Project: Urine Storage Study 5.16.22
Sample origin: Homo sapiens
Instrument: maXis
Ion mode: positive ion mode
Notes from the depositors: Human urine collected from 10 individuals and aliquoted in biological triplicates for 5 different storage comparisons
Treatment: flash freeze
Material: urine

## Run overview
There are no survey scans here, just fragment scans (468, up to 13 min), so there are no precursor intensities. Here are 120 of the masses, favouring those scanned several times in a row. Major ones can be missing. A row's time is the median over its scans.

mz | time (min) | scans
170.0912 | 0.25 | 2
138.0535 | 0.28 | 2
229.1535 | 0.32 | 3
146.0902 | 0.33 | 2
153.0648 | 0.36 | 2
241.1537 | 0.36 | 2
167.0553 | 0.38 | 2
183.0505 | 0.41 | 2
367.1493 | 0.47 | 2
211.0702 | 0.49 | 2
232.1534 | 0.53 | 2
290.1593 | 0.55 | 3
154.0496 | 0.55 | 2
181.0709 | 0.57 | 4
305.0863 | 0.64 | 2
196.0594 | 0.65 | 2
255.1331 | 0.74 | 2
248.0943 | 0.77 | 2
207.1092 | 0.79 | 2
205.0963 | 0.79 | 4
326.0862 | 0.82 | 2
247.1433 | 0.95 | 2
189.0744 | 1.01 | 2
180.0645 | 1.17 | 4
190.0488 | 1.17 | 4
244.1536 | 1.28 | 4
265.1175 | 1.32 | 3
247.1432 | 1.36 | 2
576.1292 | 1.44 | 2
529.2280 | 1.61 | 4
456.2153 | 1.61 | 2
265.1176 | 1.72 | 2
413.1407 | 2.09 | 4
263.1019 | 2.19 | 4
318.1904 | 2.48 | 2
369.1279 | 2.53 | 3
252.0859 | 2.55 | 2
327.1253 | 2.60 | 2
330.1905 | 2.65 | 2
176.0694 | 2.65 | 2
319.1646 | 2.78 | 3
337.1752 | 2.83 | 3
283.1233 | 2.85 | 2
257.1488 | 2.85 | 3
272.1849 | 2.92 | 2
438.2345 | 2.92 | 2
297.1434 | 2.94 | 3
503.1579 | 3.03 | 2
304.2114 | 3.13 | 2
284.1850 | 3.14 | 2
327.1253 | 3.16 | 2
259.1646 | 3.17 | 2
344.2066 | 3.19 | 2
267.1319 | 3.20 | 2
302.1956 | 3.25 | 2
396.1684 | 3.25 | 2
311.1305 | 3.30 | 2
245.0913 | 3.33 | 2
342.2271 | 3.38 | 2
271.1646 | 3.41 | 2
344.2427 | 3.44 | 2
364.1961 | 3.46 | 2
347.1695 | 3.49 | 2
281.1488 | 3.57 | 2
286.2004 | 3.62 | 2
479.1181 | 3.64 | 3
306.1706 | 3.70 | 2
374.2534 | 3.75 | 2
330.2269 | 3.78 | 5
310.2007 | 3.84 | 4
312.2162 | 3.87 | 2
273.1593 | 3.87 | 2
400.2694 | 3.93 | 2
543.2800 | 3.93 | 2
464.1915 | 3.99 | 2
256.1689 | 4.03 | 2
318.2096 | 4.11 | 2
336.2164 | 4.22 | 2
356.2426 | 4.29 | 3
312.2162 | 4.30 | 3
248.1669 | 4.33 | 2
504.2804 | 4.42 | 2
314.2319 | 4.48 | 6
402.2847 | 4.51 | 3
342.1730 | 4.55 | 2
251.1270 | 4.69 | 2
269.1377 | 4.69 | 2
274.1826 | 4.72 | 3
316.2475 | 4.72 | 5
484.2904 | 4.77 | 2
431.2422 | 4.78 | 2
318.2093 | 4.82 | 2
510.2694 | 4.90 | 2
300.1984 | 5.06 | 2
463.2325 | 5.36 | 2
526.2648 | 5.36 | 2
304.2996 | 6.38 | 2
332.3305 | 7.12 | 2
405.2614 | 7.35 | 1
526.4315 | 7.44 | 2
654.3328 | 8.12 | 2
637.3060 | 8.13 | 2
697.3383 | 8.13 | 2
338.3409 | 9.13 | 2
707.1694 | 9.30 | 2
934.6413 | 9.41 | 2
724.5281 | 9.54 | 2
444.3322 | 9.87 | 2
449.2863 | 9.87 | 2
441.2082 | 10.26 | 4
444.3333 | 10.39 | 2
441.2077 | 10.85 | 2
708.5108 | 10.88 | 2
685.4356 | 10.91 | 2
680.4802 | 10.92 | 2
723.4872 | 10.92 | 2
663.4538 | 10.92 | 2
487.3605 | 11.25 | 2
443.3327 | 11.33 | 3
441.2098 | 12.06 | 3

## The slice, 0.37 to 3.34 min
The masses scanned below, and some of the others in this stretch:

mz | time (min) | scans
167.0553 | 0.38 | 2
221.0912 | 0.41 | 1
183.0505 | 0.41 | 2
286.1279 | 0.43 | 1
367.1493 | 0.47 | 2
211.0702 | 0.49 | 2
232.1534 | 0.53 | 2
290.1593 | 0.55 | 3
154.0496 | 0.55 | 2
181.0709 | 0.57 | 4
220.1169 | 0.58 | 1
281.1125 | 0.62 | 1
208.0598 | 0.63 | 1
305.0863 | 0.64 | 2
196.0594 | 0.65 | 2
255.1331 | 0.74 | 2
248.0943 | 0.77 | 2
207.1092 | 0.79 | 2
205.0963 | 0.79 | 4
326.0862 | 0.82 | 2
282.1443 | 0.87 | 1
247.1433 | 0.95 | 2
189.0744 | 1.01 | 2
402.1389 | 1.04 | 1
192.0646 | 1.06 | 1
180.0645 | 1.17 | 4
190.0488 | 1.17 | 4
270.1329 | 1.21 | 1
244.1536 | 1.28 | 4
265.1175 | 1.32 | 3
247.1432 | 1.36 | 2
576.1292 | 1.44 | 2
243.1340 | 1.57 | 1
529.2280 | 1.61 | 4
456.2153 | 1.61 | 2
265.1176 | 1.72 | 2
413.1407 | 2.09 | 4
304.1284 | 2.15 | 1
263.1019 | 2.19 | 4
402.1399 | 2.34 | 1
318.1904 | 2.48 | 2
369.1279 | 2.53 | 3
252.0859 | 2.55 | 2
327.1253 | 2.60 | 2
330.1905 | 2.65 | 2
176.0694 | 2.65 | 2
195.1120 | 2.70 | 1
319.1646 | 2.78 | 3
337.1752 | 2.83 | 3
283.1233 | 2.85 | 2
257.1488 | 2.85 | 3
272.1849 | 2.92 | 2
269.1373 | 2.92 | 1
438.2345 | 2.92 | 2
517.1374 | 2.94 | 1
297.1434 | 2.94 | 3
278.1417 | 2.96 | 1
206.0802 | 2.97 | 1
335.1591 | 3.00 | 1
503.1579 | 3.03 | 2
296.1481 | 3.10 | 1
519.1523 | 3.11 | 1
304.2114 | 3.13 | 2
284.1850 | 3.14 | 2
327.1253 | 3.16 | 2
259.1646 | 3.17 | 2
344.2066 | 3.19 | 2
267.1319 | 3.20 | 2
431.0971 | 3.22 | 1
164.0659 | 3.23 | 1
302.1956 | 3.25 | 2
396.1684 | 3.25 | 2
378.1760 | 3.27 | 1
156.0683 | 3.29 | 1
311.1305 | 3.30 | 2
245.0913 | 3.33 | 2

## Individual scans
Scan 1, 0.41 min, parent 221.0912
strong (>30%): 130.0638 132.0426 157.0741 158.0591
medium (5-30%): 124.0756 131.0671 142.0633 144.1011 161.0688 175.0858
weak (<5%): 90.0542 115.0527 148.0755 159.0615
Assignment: Ion C11H13N2O3+, likely [M+H]+ of C11H12N2O3; structure open. (p = 0.96).
Fragment ions: 175.0858 C10H11N2O+; 161.0688 C9H9N2O+; 158.0591 C10H8NO+; 157.0741 C10H9N2+; 142.0633 C10H8N+; 132.0426 C8H6NO+; 130.0638 C9H8N+; 115.0527 C9H7+
Candidates for C11H12N2O3 [M+H]+, with the chance of each: Oxindolylalanine, NC(CC1C(=O)Nc2ccccc21)C(=O)O, p=0.39; 2-amino-3-(3-hydroxyindol-3-yl)propanoic acid, NC(CC1(O)C=Nc2ccccc21)C(=O)O, p=0.05; 2-(3-amino-2-oxo-3,4-dihydro-1H-quinolin-4-yl)acetic acid, NC1C(=O)Nc2ccccc2C1CC(=O)O, p=0.04; NC1CC2(O)C(O)c3ccccc3N2C1=O (in silico), p=0.03; other, p=0.49

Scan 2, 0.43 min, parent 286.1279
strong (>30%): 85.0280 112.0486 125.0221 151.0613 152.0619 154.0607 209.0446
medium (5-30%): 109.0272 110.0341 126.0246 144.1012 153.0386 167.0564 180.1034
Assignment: Ion C13H20NO6+, likely [M+H]+ of C13H19NO6; structure open. (p = 0.91).
Fragment ions: 167.0564 C8H9NO3+•; 154.0607 C8H10O3+•; 153.0386 C4H9O6+; 151.0613 C8H9NO2+•; 144.1012 C7H14NO2+; 125.0221 C6H5O3+; 109.0272 C6H5O2+; 85.0280 C4H5O2+
Candidates for C13H19NO6 [M+H]+, with the chance of each: 5-hydroxymethyl-2-furoylcarnitine, C[N+](C)(C)CC(CC(=O)[O-])OC(=O)c1ccc(CO)o1, p=0.49; C=C(C(=C)C(=O)OC(CC(=O)[O-])C[N+](C)(C)C)C(=O)O, p=0.07; C[N+](C)(C)CC(O)(CC(=O)[O-])C(=O)c1ccc(CO)o1, p=0.04; other, p=0.40

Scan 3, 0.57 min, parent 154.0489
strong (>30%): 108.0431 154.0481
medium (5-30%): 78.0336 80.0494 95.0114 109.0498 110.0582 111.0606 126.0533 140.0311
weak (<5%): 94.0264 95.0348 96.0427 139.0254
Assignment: Ion C7H8NO3+, likely [M+H]+ of C7H7NO3; structure open. (p = 0.99). Likely class: Pyridines and derivatives.
Fragment ions: 154.0481 C7H8NO3+ precursor; 126.0533 C6H8NO2+; 110.0582 C6H8NO+; 108.0431 C6H6NO+; 96.0427 C5H6NO+; 95.0114 C5H3O2+; 80.0494 C5H6N+; 78.0336 C5H4N+
Candidates for C7H7NO3 [M+H]+, with the chance of each: 1-Methyl-6-oxo-1,6-dihydropyridine-3-carboxylic acid, Cn1cc(C(=O)O)ccc1=O, p=0.19; other, p=0.81

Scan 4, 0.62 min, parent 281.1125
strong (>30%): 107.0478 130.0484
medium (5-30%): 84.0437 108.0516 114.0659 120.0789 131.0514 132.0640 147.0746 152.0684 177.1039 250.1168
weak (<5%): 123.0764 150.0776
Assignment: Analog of FA 9:4 amide of glutamine; mass difference +1.9793, +O -CH2. Ion C13H17N2O5+, neutral C13H16N2O5. Treat the relationship as a lead only.
Fragment ions: 152.0684 C8H10NO2+; 147.0746 C5H11N2O3+; 130.0484 C5H8NO3+; 120.0789 C8H10N+; 107.0478 C7H7O+; 84.0437 C4H6NO+

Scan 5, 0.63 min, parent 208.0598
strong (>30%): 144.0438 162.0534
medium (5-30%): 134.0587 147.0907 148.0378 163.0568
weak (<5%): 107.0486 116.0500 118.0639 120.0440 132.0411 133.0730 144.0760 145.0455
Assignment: Ion C10H10NO4+, likely [M+H]+ of C10H9NO4; structure open. (p = 0.98).
Fragment ions: 162.0534 C9H8NO2+; 148.0378 C8H6NO2+; 144.0438 C9H6NO+; 134.0587 C8H8NO+
Candidates for C10H9NO4 [M+H]+, with the chance of each: 2-(7-hydroxy-2-oxo-1,3-dihydroindol-3-yl)acetic acid, O=C(O)CC1C(=O)Nc2c(O)cccc21, p=0.14; 2-(6-hydroxy-2-oxo-1,3-dihydroindol-3-yl)acetic acid, O=C(O)CC1C(=O)Nc2cc(O)ccc21, p=0.05; 2-(5-hydroxy-2-oxo-1,3-dihydroindol-3-yl)acetic acid, O=C(O)CC1C(=O)Nc2ccc(O)cc21 (in silico), p=0.03; other, p=0.78

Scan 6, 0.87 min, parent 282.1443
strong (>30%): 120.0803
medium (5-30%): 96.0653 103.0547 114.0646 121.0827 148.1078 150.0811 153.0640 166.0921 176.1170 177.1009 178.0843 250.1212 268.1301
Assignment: Ion formula probably C13H20N3O4+. This ion alone may not settle the call. (p = 0.72).
Fragment ions: 178.0843 C10H12NO2+; 177.1009 C10H13N2O+; 176.1170 C10H14N3+; 153.0640 C7H9N2O2+; 120.0803 C8H10N+; 114.0646 C4H8N3O+

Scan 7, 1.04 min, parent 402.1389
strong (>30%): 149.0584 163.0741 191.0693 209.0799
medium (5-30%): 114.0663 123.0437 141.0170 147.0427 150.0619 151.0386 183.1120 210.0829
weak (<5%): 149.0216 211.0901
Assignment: Ion C17H24NO10+, likely [M+NH4]+ of C17H20O10; structure open. (p = 0.96).
Fragment ions: 209.0799 C11H13O4+; 191.0693 C11H11O3+; 163.0741 C10H11O2+; 149.0584 C9H9O2+; 147.0427 C9H7O2+; 141.0170 C6H5O4+; 123.0437 C7H7O2+

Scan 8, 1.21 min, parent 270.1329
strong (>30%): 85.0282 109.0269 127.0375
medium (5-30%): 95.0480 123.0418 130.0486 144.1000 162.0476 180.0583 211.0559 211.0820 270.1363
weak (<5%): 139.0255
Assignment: Ion formula C13H20NO5+; adduct and structure open. (p = 0.99).
Fragment ions: 144.1000 C7H14NO2+; 130.0486 C5H8NO3+; 127.0375 C6H7O3+; 109.0269 C6H5O2+; 95.0480 C6H7O+; 85.0282 C4H5O2+

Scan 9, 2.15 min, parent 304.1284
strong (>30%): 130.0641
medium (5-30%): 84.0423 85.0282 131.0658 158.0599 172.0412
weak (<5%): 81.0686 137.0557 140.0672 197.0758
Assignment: Ion C15H18N3O4+, likely [M+H]+ of C15H17N3O4; structure open. This scan alone may not settle the call. (p = 0.76).
Fragment ions: 130.0641 C9H8N+; 85.0282 C4H5O2+; 81.0686 C6H9+
Candidates for C15H17N3O4 [M+H]+, with the chance of each: indol-3-ylacetylglutamine, NC(=O)CCC(NC(=O)Cc1c[nH]c2ccccc12)C(=O)O, p=0.32; NC(=O)CCC(NC(=O)Cc1cc2ccccc2[nH]1)C(=O)O, p=0.03; other, p=0.65

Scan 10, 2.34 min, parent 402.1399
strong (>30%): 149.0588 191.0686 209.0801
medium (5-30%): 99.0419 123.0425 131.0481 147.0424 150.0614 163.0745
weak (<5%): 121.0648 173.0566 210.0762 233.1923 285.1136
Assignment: Ion C17H24NO10+, likely [M+NH4]+ of C17H20O10; structure open. (p = 0.97).
Fragment ions: 191.0686 C11H11O3+; 163.0745 C10H11O2+; 149.0588 C9H9O2+; 147.0424 C9H7O2+; 131.0481 C9H7O+; 123.0425 C7H7O2+
Candidates for C17H20O10 [M+NH4]+, with the chance of each: O=C1CCC(Cc2ccc(O)c(OC3OC(C(=O)O)C(O)C(O)C3O)c2)O1, p=0.18; O=C1CCC(Cc2ccc(OC3OC(C(=O)O)C(O)C(O)C3O)c(O)c2)O1, p=0.10; other, p=0.72

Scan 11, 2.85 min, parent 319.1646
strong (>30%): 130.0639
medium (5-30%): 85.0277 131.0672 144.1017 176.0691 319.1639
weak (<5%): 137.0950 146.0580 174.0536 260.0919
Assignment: [M+H]+ of C17H22N2O4; best candidate, uncertain: C[N+](C)(C)CC(CC(=O)[O-])OC(=O)Cc1c[nH]c2ccccc12. (p = 0.64).
Fragment ions: 319.1639 C17H23N2O4+ precursor; 176.0691 C10H10NO2+; 130.0639 C9H8N+; 85.0277 C4H5O2+
Candidates for C17H22N2O4 [M+H]+, with the chance of each: C[N+](C)(C)CC(CC(=O)[O-])OC(=O)Cc1c[nH]c2ccccc12, p=0.64; other, p=0.36

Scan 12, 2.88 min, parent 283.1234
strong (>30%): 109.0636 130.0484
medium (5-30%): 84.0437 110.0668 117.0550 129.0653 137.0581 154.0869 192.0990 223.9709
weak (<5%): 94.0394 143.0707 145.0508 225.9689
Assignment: By mass alone: 130.0484 C5H8NO3+, 84.0437 C4H6NO+.

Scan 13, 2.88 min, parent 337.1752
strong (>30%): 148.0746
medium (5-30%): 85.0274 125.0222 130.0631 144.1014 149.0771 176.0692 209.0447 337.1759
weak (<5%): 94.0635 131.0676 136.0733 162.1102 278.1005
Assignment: Ion formula probably C17H25N2O5+. (p = 0.66).
Fragment ions: 337.1759 C17H25N2O5+ precursor; 278.1005 C14H16NO5+; 176.0692 C10H10NO2+; 148.0746 C9H10NO+; 144.1014 C7H14NO2+; 130.0631 C9H8N+; 125.0222 C6H5O3+; 94.0635 C6H8N+; 85.0274 C4H5O2+
Candidates for C17H24N2O5 [M+H]+, with the chance of each: C[N+](C)(C)CC(CC(=O)[O-])OC(=O)CCC(=O)Nc1ccccc1 (in silico), p=0.14; other, p=0.86

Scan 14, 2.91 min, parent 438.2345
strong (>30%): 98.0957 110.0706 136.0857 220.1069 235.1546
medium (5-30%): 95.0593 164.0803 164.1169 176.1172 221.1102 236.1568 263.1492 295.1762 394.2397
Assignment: Losses from the precursor: C8H13NO5 to 235.1546. By mass alone: 136.0857 C7H10N3+, 98.0957 C6H12N+, 95.0593 C5H7N2+.

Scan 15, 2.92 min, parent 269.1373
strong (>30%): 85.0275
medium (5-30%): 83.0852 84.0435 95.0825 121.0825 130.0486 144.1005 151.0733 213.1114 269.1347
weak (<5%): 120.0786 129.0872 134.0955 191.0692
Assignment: Ion formula probably C14H21O5+. This spectrum alone may not be enough to confirm it. (p = 0.61).
Fragment ions: 269.1347 C14H21O5+ precursor; 151.0733 C9H11O2+; 85.0275 C4H5O2+; 83.0852 C6H11+

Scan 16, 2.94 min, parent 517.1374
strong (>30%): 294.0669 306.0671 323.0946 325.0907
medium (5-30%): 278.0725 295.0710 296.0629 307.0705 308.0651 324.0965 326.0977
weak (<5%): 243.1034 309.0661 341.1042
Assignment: Ion formula probably C25H26ClN2O8+.

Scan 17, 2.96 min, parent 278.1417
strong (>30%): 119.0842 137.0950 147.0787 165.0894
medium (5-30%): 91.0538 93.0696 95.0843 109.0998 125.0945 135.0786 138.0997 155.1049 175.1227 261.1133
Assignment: Ion C12H24NO4S+, likely [M+NH4]+ of C12H20O4S; structure open. (p = 0.72).
Fragment ions: 261.1133 C12H21O4S+; 165.0894 C10H13O2+; 155.1049 C9H15O2+; 147.0787 C10H11O+; 137.0950 C9H13O+; 135.0786 C9H11O+; 125.0945 C8H13O+; 119.0842 C9H11+; 109.0998 C8H13+; 95.0843 C7H11+; 93.0696 C7H9+; 91.0538 C7H7+

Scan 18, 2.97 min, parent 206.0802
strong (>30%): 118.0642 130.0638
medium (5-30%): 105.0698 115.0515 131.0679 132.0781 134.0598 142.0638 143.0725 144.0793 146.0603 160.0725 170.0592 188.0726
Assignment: Ion formula probably C11H12NO3+. This scan alone may not settle the call. (p = 0.88).
Fragment ions: 170.0592 C11H8NO+; 144.0793 C10H10N+; 143.0725 C10H9N+•; 142.0638 C10H8N+; 130.0638 C9H8N+; 118.0642 C8H8N+; 105.0698 C8H9+
Candidates for C11H11NO3 [M+H]+, with the chance of each: N-Cinnamoylglycine, O=C(O)CNC(=O)C=Cc1ccccc1, p=0.30; other, p=0.70

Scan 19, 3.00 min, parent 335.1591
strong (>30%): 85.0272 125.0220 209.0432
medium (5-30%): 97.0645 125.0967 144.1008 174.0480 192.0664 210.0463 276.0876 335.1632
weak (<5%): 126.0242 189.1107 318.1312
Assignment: Ion formula probably C17H23N2O5+. (p = 0.81).
Fragment ions: 318.1312 C17H20NO5+; 209.0432 C10H9O5+; 189.1107 C9H17O4+; 144.1008 C7H14NO2+; 125.0220 C6H5O3+; 97.0645 C6H9O+; 85.0272 C4H5O2+

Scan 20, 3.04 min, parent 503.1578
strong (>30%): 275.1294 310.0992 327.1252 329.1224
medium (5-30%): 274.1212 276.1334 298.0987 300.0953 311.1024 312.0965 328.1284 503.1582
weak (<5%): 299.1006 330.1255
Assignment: Ion formula C25H28ClN2O7+; adduct and structure open.

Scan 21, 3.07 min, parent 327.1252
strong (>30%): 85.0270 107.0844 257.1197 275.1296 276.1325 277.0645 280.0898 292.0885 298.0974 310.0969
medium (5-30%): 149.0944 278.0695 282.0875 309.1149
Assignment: Ion C19H20ClN2O+, likely [M+H]+ of C19H19ClN2O; structure open.

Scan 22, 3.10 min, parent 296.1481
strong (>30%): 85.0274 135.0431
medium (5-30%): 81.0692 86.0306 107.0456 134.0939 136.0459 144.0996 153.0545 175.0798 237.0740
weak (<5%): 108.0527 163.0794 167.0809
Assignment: Ion formula C15H22NO5+; adduct and structure open. This scan alone may not settle the call. (p = 0.95).
Fragment ions: 237.0740 C12H13O5+; 144.0996 C7H14NO2+; 135.0431 C8H7O2+; 85.0274 C4H5O2+; 81.0692 C6H9+

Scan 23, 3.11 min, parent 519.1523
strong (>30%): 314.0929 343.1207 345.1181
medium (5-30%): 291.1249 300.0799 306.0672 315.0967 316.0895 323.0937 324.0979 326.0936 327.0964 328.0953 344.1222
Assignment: Ion C25H28ClN2O8+, likely [M+H]+ of C25H27ClN2O8; structure open.

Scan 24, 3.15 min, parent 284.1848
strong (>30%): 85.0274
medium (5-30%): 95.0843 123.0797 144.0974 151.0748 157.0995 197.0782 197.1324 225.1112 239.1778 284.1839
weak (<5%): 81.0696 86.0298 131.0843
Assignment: Ion formula C15H26NO4+; adduct and structure open. (p = 1.00). Likely class: Fatty Acyls.
Fragment ions: 284.1839 C15H26NO4+ precursor; 197.0782 C10H13O4+; 157.0995 C12H13+; 151.0748 C9H11O2+; 131.0843 C10H11+; 123.0797 C8H11O+; 95.0843 C7H11+; 85.0274 C4H5O2+; 81.0696 C6H9+

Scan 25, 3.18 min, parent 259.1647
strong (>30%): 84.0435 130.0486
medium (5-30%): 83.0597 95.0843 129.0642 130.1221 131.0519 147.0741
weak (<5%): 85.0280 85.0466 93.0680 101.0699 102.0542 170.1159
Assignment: Tentatively 4-methylhexanoylglutamine, CCC(C)CCC(=O)NC(CCC(N)=O)C(=O)O or a related isomer (C12H22N2O4, [M+H]+). (p = 0.52).
Fragment ions: 147.0741 C5H11N2O3+; 130.1221 C7H16NO+; 130.0486 C5H8NO3+; 129.0642 C5H9N2O2+; 95.0843 C7H11+; 84.0435 C4H6NO+; 83.0597 C4H7N2+

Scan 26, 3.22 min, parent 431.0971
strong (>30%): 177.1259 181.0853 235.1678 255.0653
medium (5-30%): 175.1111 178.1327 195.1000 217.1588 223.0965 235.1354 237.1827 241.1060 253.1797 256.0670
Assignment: Ion formula probably C21H19O10+. This scan alone may not settle the call.

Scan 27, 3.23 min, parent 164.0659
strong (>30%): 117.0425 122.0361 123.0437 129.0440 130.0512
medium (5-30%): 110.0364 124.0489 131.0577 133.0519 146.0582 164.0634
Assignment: No confident match or formula.

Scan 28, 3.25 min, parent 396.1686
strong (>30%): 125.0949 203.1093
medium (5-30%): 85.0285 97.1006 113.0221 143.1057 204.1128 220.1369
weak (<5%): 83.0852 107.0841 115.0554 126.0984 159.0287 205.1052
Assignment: Ion formula probably C16H30NO8S+.

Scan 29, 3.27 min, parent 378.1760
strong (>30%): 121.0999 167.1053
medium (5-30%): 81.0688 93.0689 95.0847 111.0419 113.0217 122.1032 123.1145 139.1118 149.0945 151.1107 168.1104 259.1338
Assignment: Ion C16H28NO9+, likely [M+NH4]+ of C16H24O9; structure open. (p = 0.97).
Fragment ions: 167.1053 C10H15O2+; 151.1107 C10H15O+; 149.0945 C10H13O+; 121.0999 C9H13+; 113.0217 C5H5O3+; 95.0847 C7H11+; 93.0689 C7H9+; 81.0688 C6H9+

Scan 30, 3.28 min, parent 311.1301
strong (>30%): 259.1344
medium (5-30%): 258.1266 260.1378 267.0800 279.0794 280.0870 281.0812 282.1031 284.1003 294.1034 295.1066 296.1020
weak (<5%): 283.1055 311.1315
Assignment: [M+H]+ of C19H19ClN2, probably Desloratadine, Clc1ccc2c(c1)CCc1cccnc1C2=C1CCNCC1.

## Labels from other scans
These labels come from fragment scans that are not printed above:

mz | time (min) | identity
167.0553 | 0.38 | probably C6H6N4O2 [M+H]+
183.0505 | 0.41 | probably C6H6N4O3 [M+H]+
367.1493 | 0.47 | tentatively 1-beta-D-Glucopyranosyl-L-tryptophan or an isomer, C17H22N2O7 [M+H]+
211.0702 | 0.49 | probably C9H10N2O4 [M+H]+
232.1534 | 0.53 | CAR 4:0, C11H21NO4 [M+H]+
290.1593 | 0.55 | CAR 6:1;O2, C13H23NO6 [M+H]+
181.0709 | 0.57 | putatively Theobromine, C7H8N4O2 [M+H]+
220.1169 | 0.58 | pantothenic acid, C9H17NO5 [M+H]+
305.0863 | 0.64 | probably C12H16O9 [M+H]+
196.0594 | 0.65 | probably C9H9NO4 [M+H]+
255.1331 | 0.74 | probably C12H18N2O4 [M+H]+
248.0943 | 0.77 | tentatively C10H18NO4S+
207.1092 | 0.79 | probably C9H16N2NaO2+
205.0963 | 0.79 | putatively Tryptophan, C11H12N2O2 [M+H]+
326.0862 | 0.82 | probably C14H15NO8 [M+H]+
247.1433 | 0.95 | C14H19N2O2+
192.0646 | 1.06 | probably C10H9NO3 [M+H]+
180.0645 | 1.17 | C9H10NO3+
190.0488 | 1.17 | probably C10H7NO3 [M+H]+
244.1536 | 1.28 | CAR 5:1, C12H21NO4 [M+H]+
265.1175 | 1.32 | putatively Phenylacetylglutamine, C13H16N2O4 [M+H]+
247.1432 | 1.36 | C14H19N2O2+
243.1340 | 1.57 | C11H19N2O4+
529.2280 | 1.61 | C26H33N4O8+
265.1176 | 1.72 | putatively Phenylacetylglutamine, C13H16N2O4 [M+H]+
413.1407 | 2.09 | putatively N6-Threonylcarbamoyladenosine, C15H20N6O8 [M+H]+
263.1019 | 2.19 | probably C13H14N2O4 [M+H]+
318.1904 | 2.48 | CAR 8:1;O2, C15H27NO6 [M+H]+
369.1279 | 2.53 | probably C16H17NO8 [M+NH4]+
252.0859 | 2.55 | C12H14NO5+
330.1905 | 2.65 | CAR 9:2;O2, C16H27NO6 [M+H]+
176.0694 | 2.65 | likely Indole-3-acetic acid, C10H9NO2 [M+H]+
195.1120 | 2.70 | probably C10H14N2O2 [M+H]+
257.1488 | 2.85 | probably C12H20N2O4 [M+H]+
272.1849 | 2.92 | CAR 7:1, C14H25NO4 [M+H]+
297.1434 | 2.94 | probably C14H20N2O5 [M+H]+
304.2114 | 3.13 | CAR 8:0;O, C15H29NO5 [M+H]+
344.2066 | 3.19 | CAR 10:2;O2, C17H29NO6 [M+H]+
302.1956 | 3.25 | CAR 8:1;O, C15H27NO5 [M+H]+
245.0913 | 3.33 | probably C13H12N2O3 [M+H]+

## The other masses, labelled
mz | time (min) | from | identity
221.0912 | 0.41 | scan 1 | probably C11H12N2O3 [M+H]+
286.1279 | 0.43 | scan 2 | probably C13H19NO6 [M+H]+
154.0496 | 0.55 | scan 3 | probably C7H7NO3 [M+H]+
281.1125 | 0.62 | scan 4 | C13H17N2O5+
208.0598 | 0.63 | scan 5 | probably C10H9NO4 [M+H]+
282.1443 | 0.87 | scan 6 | tentatively C13H20N3O4+
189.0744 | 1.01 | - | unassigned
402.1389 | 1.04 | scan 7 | probably C17H20O10 [M+NH4]+
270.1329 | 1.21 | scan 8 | C13H20NO5+
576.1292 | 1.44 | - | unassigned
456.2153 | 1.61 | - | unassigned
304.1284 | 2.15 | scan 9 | probably C15H17N3O4 [M+H]+
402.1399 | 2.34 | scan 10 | probably C17H20O10 [M+NH4]+
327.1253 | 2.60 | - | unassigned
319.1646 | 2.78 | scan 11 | tentatively C[N+](C)(C)CC(CC(=O)[O-])OC(=O)Cc1c[nH]c2ccccc12, C17H22N2O4 [M+H]+
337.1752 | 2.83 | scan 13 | tentatively C17H25N2O5+
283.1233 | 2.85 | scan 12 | unassigned
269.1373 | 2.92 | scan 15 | tentatively C14H21O5+
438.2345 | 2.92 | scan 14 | unassigned
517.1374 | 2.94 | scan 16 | tentatively C25H26ClN2O8+
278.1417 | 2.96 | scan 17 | probably C12H20O4S [M+NH4]+
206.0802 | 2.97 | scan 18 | tentatively C11H12NO3+
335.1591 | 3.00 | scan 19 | tentatively C17H23N2O5+
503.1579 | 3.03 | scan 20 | probably C25H28ClN2O7+
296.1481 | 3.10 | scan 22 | probably C15H22NO5+
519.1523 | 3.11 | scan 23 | probably C25H27ClN2O8 [M+H]+
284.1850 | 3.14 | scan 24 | C15H26NO4+
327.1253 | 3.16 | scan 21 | probably C19H19ClN2O [M+H]+
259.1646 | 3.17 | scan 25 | tentatively 4-methylhexanoylglutamine or an isomer, C12H22N2O4 [M+H]+
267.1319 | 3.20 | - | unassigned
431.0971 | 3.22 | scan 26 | tentatively C21H19O10+
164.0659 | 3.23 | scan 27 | unassigned
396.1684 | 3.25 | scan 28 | tentatively C16H30NO8S+
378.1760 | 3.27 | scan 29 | probably C16H24O9 [M+NH4]+
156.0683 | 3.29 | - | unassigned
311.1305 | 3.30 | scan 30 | likely Desloratadine, C19H19ClN2 [M+H]+